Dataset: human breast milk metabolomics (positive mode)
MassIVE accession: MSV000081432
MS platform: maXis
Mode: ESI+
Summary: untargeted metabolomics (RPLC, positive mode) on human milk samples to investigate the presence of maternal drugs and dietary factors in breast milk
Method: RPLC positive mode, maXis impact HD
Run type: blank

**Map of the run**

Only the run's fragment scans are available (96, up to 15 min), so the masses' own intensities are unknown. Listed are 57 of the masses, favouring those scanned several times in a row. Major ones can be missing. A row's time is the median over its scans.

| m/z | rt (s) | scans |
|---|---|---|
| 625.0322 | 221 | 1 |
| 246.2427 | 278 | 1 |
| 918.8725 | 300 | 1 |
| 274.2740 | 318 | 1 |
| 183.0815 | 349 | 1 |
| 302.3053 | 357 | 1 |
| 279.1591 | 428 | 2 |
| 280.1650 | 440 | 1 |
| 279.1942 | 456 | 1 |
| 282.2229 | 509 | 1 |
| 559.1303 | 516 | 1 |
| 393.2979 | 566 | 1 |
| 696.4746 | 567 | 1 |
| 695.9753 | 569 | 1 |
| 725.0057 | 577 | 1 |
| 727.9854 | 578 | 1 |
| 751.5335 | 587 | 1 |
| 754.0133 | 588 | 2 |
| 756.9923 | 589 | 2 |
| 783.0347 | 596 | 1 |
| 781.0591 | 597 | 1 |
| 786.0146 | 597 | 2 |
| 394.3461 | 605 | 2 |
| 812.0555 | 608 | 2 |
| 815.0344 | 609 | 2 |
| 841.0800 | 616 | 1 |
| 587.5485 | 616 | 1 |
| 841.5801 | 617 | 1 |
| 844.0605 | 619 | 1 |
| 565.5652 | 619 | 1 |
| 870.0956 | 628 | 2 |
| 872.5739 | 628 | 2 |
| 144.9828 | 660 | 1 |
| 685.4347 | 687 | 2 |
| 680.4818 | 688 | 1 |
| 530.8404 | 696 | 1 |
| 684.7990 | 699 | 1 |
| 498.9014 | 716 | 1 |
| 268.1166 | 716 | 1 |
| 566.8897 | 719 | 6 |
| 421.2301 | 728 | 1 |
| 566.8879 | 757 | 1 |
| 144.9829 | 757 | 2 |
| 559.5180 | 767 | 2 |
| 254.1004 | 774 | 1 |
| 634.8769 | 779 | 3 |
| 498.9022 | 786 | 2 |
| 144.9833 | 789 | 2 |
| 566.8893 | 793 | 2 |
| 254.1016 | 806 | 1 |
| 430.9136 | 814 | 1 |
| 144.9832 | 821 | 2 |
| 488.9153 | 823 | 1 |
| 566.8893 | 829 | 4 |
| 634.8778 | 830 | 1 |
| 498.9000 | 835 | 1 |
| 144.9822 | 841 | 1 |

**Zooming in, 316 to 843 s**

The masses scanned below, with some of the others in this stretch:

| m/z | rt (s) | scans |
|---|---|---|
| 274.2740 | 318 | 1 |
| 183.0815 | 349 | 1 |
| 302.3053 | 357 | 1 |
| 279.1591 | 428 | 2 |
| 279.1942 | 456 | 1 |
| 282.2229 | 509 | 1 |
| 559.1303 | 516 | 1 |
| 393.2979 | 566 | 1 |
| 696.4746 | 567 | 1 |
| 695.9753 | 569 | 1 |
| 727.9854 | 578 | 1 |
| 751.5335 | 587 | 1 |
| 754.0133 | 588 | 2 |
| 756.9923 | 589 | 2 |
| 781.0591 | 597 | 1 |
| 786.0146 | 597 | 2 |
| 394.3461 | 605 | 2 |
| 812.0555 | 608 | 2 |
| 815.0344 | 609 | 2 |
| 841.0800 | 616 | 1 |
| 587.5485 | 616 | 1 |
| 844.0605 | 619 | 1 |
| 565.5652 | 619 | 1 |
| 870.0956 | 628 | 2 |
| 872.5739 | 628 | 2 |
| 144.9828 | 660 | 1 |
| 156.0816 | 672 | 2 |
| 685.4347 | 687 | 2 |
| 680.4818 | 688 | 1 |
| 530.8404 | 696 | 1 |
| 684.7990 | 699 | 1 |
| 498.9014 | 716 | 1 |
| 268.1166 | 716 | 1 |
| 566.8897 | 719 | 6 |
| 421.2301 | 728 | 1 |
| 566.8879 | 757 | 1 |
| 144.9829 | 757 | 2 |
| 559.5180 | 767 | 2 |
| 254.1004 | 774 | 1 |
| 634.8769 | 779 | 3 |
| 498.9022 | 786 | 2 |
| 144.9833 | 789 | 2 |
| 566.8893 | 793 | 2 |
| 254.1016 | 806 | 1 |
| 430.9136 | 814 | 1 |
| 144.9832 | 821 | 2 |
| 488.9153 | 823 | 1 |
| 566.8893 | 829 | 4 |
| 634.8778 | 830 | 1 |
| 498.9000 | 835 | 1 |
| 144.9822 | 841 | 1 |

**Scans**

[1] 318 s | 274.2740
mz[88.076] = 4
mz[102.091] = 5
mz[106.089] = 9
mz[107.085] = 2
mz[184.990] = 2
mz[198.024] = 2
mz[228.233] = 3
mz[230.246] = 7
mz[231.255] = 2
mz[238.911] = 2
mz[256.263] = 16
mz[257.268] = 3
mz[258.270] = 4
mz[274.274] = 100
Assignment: Ion formula C16H36NO2+; adduct and structure open.

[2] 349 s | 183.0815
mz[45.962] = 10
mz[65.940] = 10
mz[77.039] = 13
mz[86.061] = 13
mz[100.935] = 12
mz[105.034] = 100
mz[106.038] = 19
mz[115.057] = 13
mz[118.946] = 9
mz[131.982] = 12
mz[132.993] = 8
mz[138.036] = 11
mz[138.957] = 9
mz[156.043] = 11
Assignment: Tentatively Benzophenone, O=C(c1ccccc1)c1ccccc1 or a related isomer (C13H10O, [M+H]+).
Structure candidates for C13H10O [M+H]+, most likely first: 0.43 Benzophenone, O=C(c1ccccc1)c1ccccc1; 0.57 not listed
Assigned peaks: 77.039: C6H5+; 105.034: C7H5O+ (C6H6 lost)

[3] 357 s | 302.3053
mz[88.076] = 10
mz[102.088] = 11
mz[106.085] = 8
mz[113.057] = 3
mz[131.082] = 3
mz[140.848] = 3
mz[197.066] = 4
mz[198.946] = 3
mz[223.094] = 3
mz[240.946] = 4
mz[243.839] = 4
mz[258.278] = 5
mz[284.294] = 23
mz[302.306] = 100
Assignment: Ion formula probably C18H40NO2+.

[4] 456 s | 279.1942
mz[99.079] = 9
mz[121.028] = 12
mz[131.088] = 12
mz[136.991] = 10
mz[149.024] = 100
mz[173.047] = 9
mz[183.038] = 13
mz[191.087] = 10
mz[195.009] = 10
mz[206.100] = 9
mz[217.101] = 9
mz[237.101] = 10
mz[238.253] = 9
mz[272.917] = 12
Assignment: Ion formula probably C20H24N+. The selected precursor is its M+1 isotope peak.

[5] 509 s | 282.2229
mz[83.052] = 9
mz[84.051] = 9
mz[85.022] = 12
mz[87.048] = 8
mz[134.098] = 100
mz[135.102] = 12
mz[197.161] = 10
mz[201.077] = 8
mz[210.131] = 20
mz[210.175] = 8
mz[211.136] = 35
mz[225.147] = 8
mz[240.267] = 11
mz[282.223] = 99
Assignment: Ion formula probably C20H28N+.
Structure candidates for C20H27N [M+H]+, most likely first: 0.31 DBDPA, CC(C)(C)c1ccc(Nc2ccc(C(C)(C)C)cc2)cc1; 0.23 N-phenyl-4-(2,4,4-trimethylpentan-2-yl)aniline, CC(C)(C)CC(C)(C)c1ccc(Nc2ccccc2)cc1; 0.46 not listed
Assigned peaks: 134.098: C9H12N+; 282.223: C20H28N+ precursor

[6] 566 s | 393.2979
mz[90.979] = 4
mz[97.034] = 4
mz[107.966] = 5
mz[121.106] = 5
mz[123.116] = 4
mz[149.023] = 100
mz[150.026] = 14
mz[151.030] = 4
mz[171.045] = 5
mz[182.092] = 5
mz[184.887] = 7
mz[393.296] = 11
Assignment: Ion formula probably C22H42NaO4+. This spectrum alone may not be enough to confirm it.

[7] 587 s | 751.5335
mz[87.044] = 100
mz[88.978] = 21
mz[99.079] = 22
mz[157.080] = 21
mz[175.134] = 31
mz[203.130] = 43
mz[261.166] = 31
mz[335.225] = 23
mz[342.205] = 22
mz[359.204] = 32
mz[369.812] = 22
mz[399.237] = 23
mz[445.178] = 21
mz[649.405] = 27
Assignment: Ion formula probably C41H77NaO8P+. Another ion of the same compound would help confirm this.

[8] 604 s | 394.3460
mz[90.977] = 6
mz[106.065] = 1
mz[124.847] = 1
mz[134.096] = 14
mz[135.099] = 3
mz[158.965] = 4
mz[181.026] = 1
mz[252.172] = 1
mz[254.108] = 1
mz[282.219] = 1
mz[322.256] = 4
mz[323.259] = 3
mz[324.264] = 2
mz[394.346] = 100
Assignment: Tentatively DODPA, CC(C)(C)CC(C)(C)c1ccc(Nc2ccc(C(C)(C)CC(C)(C)C)cc2)cc1 (C28H43N, [M+H]+).
Structure candidates for C28H43N [M+H]+, most likely first: 0.52 DODPA, CC(C)(C)CC(C)(C)c1ccc(Nc2ccc(C(C)(C)CC(C)(C)C)cc2)cc1; 0.06 CCC(C)CC(C)(C)c1ccc(Nc2ccc(C(C)(C)CC(C)(C)C)cc2)cc1; 0.42 not listed
Assigned peaks: 106.065: C7H8N+; 134.096: C9H12N+; 322.256: C23H32N+ (C5H12 lost); 394.346: C28H44N+ precursor

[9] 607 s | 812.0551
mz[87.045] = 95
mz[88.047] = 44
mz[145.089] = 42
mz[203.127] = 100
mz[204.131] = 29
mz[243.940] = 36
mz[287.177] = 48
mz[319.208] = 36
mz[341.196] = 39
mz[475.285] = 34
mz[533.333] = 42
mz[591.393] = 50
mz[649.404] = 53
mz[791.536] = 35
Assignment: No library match. No formula scored well. By mass alone: 87.045 C4H7O2+.

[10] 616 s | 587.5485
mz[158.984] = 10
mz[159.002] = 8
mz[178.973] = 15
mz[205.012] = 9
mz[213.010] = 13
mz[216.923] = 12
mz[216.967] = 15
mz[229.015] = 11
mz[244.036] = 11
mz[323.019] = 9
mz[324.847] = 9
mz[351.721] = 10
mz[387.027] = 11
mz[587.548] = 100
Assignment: Ion formula C36H72N2NaO2+; adduct and structure open. Another ion of the same compound would help confirm this.

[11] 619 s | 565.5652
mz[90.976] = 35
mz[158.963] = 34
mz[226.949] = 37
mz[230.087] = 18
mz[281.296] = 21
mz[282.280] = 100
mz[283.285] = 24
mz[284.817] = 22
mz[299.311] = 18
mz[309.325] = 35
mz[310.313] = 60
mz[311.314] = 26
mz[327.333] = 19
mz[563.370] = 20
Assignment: Ion formula C36H73N2O2+; adduct and structure open. This scan alone may not settle the call. Much of the strong signal is not assigned to this ion.

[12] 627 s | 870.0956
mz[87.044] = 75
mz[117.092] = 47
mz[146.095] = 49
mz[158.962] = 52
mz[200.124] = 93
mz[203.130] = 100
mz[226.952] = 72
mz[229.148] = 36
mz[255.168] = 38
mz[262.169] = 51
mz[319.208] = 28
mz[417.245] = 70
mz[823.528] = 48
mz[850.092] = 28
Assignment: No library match. No formula scored well. Precursor loses HF to 850.092. By mass alone: 87.044 C4H7O2+.

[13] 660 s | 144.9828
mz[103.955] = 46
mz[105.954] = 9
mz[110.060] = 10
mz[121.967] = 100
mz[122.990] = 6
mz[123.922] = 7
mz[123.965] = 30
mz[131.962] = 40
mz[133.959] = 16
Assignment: Likely inorganic or metal-containing ion.

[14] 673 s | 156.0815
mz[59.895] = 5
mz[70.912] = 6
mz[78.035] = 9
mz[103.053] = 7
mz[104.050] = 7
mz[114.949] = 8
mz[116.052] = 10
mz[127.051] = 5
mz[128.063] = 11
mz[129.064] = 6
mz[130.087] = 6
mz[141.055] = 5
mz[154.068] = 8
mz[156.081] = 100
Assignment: C11H10N+; most likely C11H9N as [M+H]+. No structure assigned.

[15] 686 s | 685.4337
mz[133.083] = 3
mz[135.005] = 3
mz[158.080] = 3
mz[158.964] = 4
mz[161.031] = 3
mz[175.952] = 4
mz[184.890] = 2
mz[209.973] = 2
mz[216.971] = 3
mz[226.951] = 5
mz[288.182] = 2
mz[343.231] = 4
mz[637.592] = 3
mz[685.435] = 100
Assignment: Ion formula C42H63NaO4P+; adduct and structure open. Another ion of the same compound would help confirm this.

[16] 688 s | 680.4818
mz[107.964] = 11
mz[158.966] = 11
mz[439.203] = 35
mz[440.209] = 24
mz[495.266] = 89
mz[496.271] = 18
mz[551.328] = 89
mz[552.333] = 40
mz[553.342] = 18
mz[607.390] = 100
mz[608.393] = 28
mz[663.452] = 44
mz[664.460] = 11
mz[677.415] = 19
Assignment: Likely Tris(2,4-di-tert-butylphenyl)phosphate, CC(C)(C)c1ccc(OP(=O)(Oc2ccc(C(C)(C)C)cc2C(C)(C)C)Oc2ccc(C(C)(C)C)cc2C(C)(C)C)c(C(C)(C)C)c1 or a close isomer (C42H63O4P, [M+NH4]+). Class: Organic phosphoric acids and derivatives.
Structure candidates for C42H63O4P [M+NH4]+, most likely first: 0.40 Tris(2,4-di-tert-butylphenyl)phosphate, CC(C)(C)c1ccc(OP(=O)(Oc2ccc(C(C)(C)C)cc2C(C)(C)C)Oc2ccc(C(C)(C)C)cc2C(C)(C)C)c(C(C)(C)C)c1; 0.60 not listed
Assigned peaks: 439.203: C26H32O4P+; 495.266: C30H40O4P+; 551.328: C34H48O4P+; 553.342: C34H50O4P+; 607.390: C38H56O4P+ (C4H11N lost); 663.452: C42H64O4P+ (NH3 lost)

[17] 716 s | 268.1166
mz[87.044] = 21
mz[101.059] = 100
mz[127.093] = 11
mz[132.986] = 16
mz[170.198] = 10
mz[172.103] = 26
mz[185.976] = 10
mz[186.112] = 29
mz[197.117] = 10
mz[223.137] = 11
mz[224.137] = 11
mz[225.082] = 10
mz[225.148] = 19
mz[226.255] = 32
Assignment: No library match. No formula scored well. By mass alone: 87.044 C4H7O2+.

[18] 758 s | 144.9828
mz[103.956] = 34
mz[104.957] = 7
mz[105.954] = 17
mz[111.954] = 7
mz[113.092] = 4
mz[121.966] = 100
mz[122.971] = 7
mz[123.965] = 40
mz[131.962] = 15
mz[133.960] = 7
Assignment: Likely inorganic or metal-containing ion.

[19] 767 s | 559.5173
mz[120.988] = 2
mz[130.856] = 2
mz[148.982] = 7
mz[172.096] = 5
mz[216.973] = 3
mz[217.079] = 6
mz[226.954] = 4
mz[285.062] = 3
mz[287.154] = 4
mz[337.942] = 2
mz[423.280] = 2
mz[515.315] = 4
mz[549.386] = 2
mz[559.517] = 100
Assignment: Ion formula probably C34H68N2NaO2+. Another ion of the same compound would help confirm this.

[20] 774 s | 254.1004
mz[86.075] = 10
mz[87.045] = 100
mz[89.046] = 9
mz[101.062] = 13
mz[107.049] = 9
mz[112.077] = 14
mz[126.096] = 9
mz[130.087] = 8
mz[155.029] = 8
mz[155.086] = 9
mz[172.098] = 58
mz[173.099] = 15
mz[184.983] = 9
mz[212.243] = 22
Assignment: C10H17NNaO5+; most likely C10H17NO5 as [M+Na]+. No structure assigned. Class: Carboxylic acids and derivatives. This scan alone may not settle the call.
Structure candidates for C10H17NO5 [M+Na]+, most likely first: 0.37 2-[acetyl(2-acetyloxyethyl)amino]ethyl acetate, CC(=O)OCCN(CCOC(C)=O)C(C)=O; 0.63 not listed
Assigned peaks: 87.045: C4H7O2+; 107.049: C7H7O+; 112.077: C6H10NO+; 130.087: C6H12NO2+; 172.098: C8H14NO3+ (C2H3NaO2 lost)

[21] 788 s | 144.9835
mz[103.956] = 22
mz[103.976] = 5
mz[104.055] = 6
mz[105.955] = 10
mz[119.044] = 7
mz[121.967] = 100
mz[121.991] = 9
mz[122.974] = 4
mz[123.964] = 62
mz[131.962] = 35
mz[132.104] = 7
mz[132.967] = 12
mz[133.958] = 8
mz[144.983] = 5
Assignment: Likely inorganic or metal-containing ion.

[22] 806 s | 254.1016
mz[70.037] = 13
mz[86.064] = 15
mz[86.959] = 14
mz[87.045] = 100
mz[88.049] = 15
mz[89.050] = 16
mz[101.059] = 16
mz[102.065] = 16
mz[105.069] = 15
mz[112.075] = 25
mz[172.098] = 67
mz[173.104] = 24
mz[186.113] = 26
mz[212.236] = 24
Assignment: Tentatively 2-[acetyl(2-acetyloxyethyl)amino]ethyl acetate, CC(=O)OCCN(CCOC(C)=O)C(C)=O (C10H17NO5, [M+Na]+). This scan alone may not settle the call.
Structure candidates for C10H17NO5 [M+Na]+, most likely first: 0.58 2-[acetyl(2-acetyloxyethyl)amino]ethyl acetate, CC(=O)OCCN(CCOC(C)=O)C(C)=O; 0.42 not listed
Assigned peaks: 87.045: C4H7O2+; 101.059: C5H9O2+; 105.069: C8H9+; 172.098: C8H14NO3+ (C2H3NaO2 lost); 186.113: C9H16NO3+ (CHNaO2 lost)

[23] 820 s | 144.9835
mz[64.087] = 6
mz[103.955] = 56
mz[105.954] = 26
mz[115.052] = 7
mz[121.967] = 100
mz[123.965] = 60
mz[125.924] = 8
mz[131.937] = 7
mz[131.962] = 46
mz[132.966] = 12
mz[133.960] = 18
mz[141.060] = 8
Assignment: Likely inorganic or metal-containing ion.

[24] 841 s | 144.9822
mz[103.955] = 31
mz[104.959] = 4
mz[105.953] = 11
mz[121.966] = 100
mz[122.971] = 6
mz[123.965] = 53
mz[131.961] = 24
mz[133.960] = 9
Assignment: Likely inorganic or metal-containing ion.

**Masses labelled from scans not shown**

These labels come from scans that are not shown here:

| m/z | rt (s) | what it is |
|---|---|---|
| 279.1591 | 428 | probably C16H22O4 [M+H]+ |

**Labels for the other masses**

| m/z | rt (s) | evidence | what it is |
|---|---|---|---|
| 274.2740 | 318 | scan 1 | probably C16H36NO2+ |
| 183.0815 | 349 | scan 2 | tentatively Benzophenone or an isomer, C13H10O [M+H]+, usually a lab contaminant |
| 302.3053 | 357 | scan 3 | tentatively C18H40NO2+ |
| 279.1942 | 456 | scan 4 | perhaps an isotope peak of C20H24N+ |
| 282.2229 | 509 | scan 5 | tentatively C20H28N+ |
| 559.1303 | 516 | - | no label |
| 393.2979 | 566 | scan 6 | tentatively C22H42NaO4+ |
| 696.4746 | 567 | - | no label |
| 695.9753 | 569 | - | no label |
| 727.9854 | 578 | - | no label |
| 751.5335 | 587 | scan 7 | tentatively C41H77NaO8P+ |
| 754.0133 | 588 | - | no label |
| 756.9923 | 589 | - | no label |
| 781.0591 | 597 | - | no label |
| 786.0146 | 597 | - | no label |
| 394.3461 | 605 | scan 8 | tentatively DODPA, C28H43N [M+H]+, usually a lab contaminant |
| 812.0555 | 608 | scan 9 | no label |
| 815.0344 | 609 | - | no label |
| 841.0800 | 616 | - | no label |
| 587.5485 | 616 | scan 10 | probably C36H72N2NaO2+ |
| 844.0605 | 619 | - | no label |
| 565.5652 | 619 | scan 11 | probably C36H73N2O2+ (the spectrum may be mixed) |
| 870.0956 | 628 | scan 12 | no label |
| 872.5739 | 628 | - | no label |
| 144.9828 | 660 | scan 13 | probably an inorganic or metal-containing ion |
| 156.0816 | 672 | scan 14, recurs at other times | probably C11H9N [M+H]+ (perhaps background, or a peak's tail) |
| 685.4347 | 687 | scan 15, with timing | probably [M+Na]+ of the molecule that gives 680.4818 (likely Tris(2,4-di-tert-butylphenyl)phosphate or an isomer), usually a lab contaminant |
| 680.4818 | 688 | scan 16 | likely Tris(2,4-di-tert-butylphenyl)phosphate or an isomer, C42H63O4P [M+NH4]+, usually a lab contaminant |
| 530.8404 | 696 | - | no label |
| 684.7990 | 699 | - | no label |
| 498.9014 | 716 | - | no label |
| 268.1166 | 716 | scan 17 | no label |
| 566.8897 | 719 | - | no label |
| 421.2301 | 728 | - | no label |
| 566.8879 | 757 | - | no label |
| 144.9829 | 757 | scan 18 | probably an inorganic or metal-containing ion |
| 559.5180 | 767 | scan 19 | tentatively C34H68N2NaO2+ |
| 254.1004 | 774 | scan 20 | probably C10H17NO5 [M+Na]+ |
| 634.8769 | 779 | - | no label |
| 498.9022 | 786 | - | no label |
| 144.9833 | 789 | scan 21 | probably an inorganic or metal-containing ion |
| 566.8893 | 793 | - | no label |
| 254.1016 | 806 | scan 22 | tentatively 2-[acetyl(2-acetyloxyethyl)amino]ethyl acetate, C10H17NO5 [M+Na]+, usually a lab contaminant |
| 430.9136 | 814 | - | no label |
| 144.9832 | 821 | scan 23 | probably an inorganic or metal-containing ion |
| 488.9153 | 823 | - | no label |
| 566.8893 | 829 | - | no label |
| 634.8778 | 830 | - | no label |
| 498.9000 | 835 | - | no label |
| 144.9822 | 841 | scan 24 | probably an inorganic or metal-containing ion |

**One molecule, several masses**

- At 688 s, 2 masses probably come from one molecule, likely Tris(2,4-di-tert-butylphenyl)phosphate or an isomer (C42H63O4P), usually a lab contaminant: 680.4818 [M+NH4]+ and 685.4347 [M+Na]+.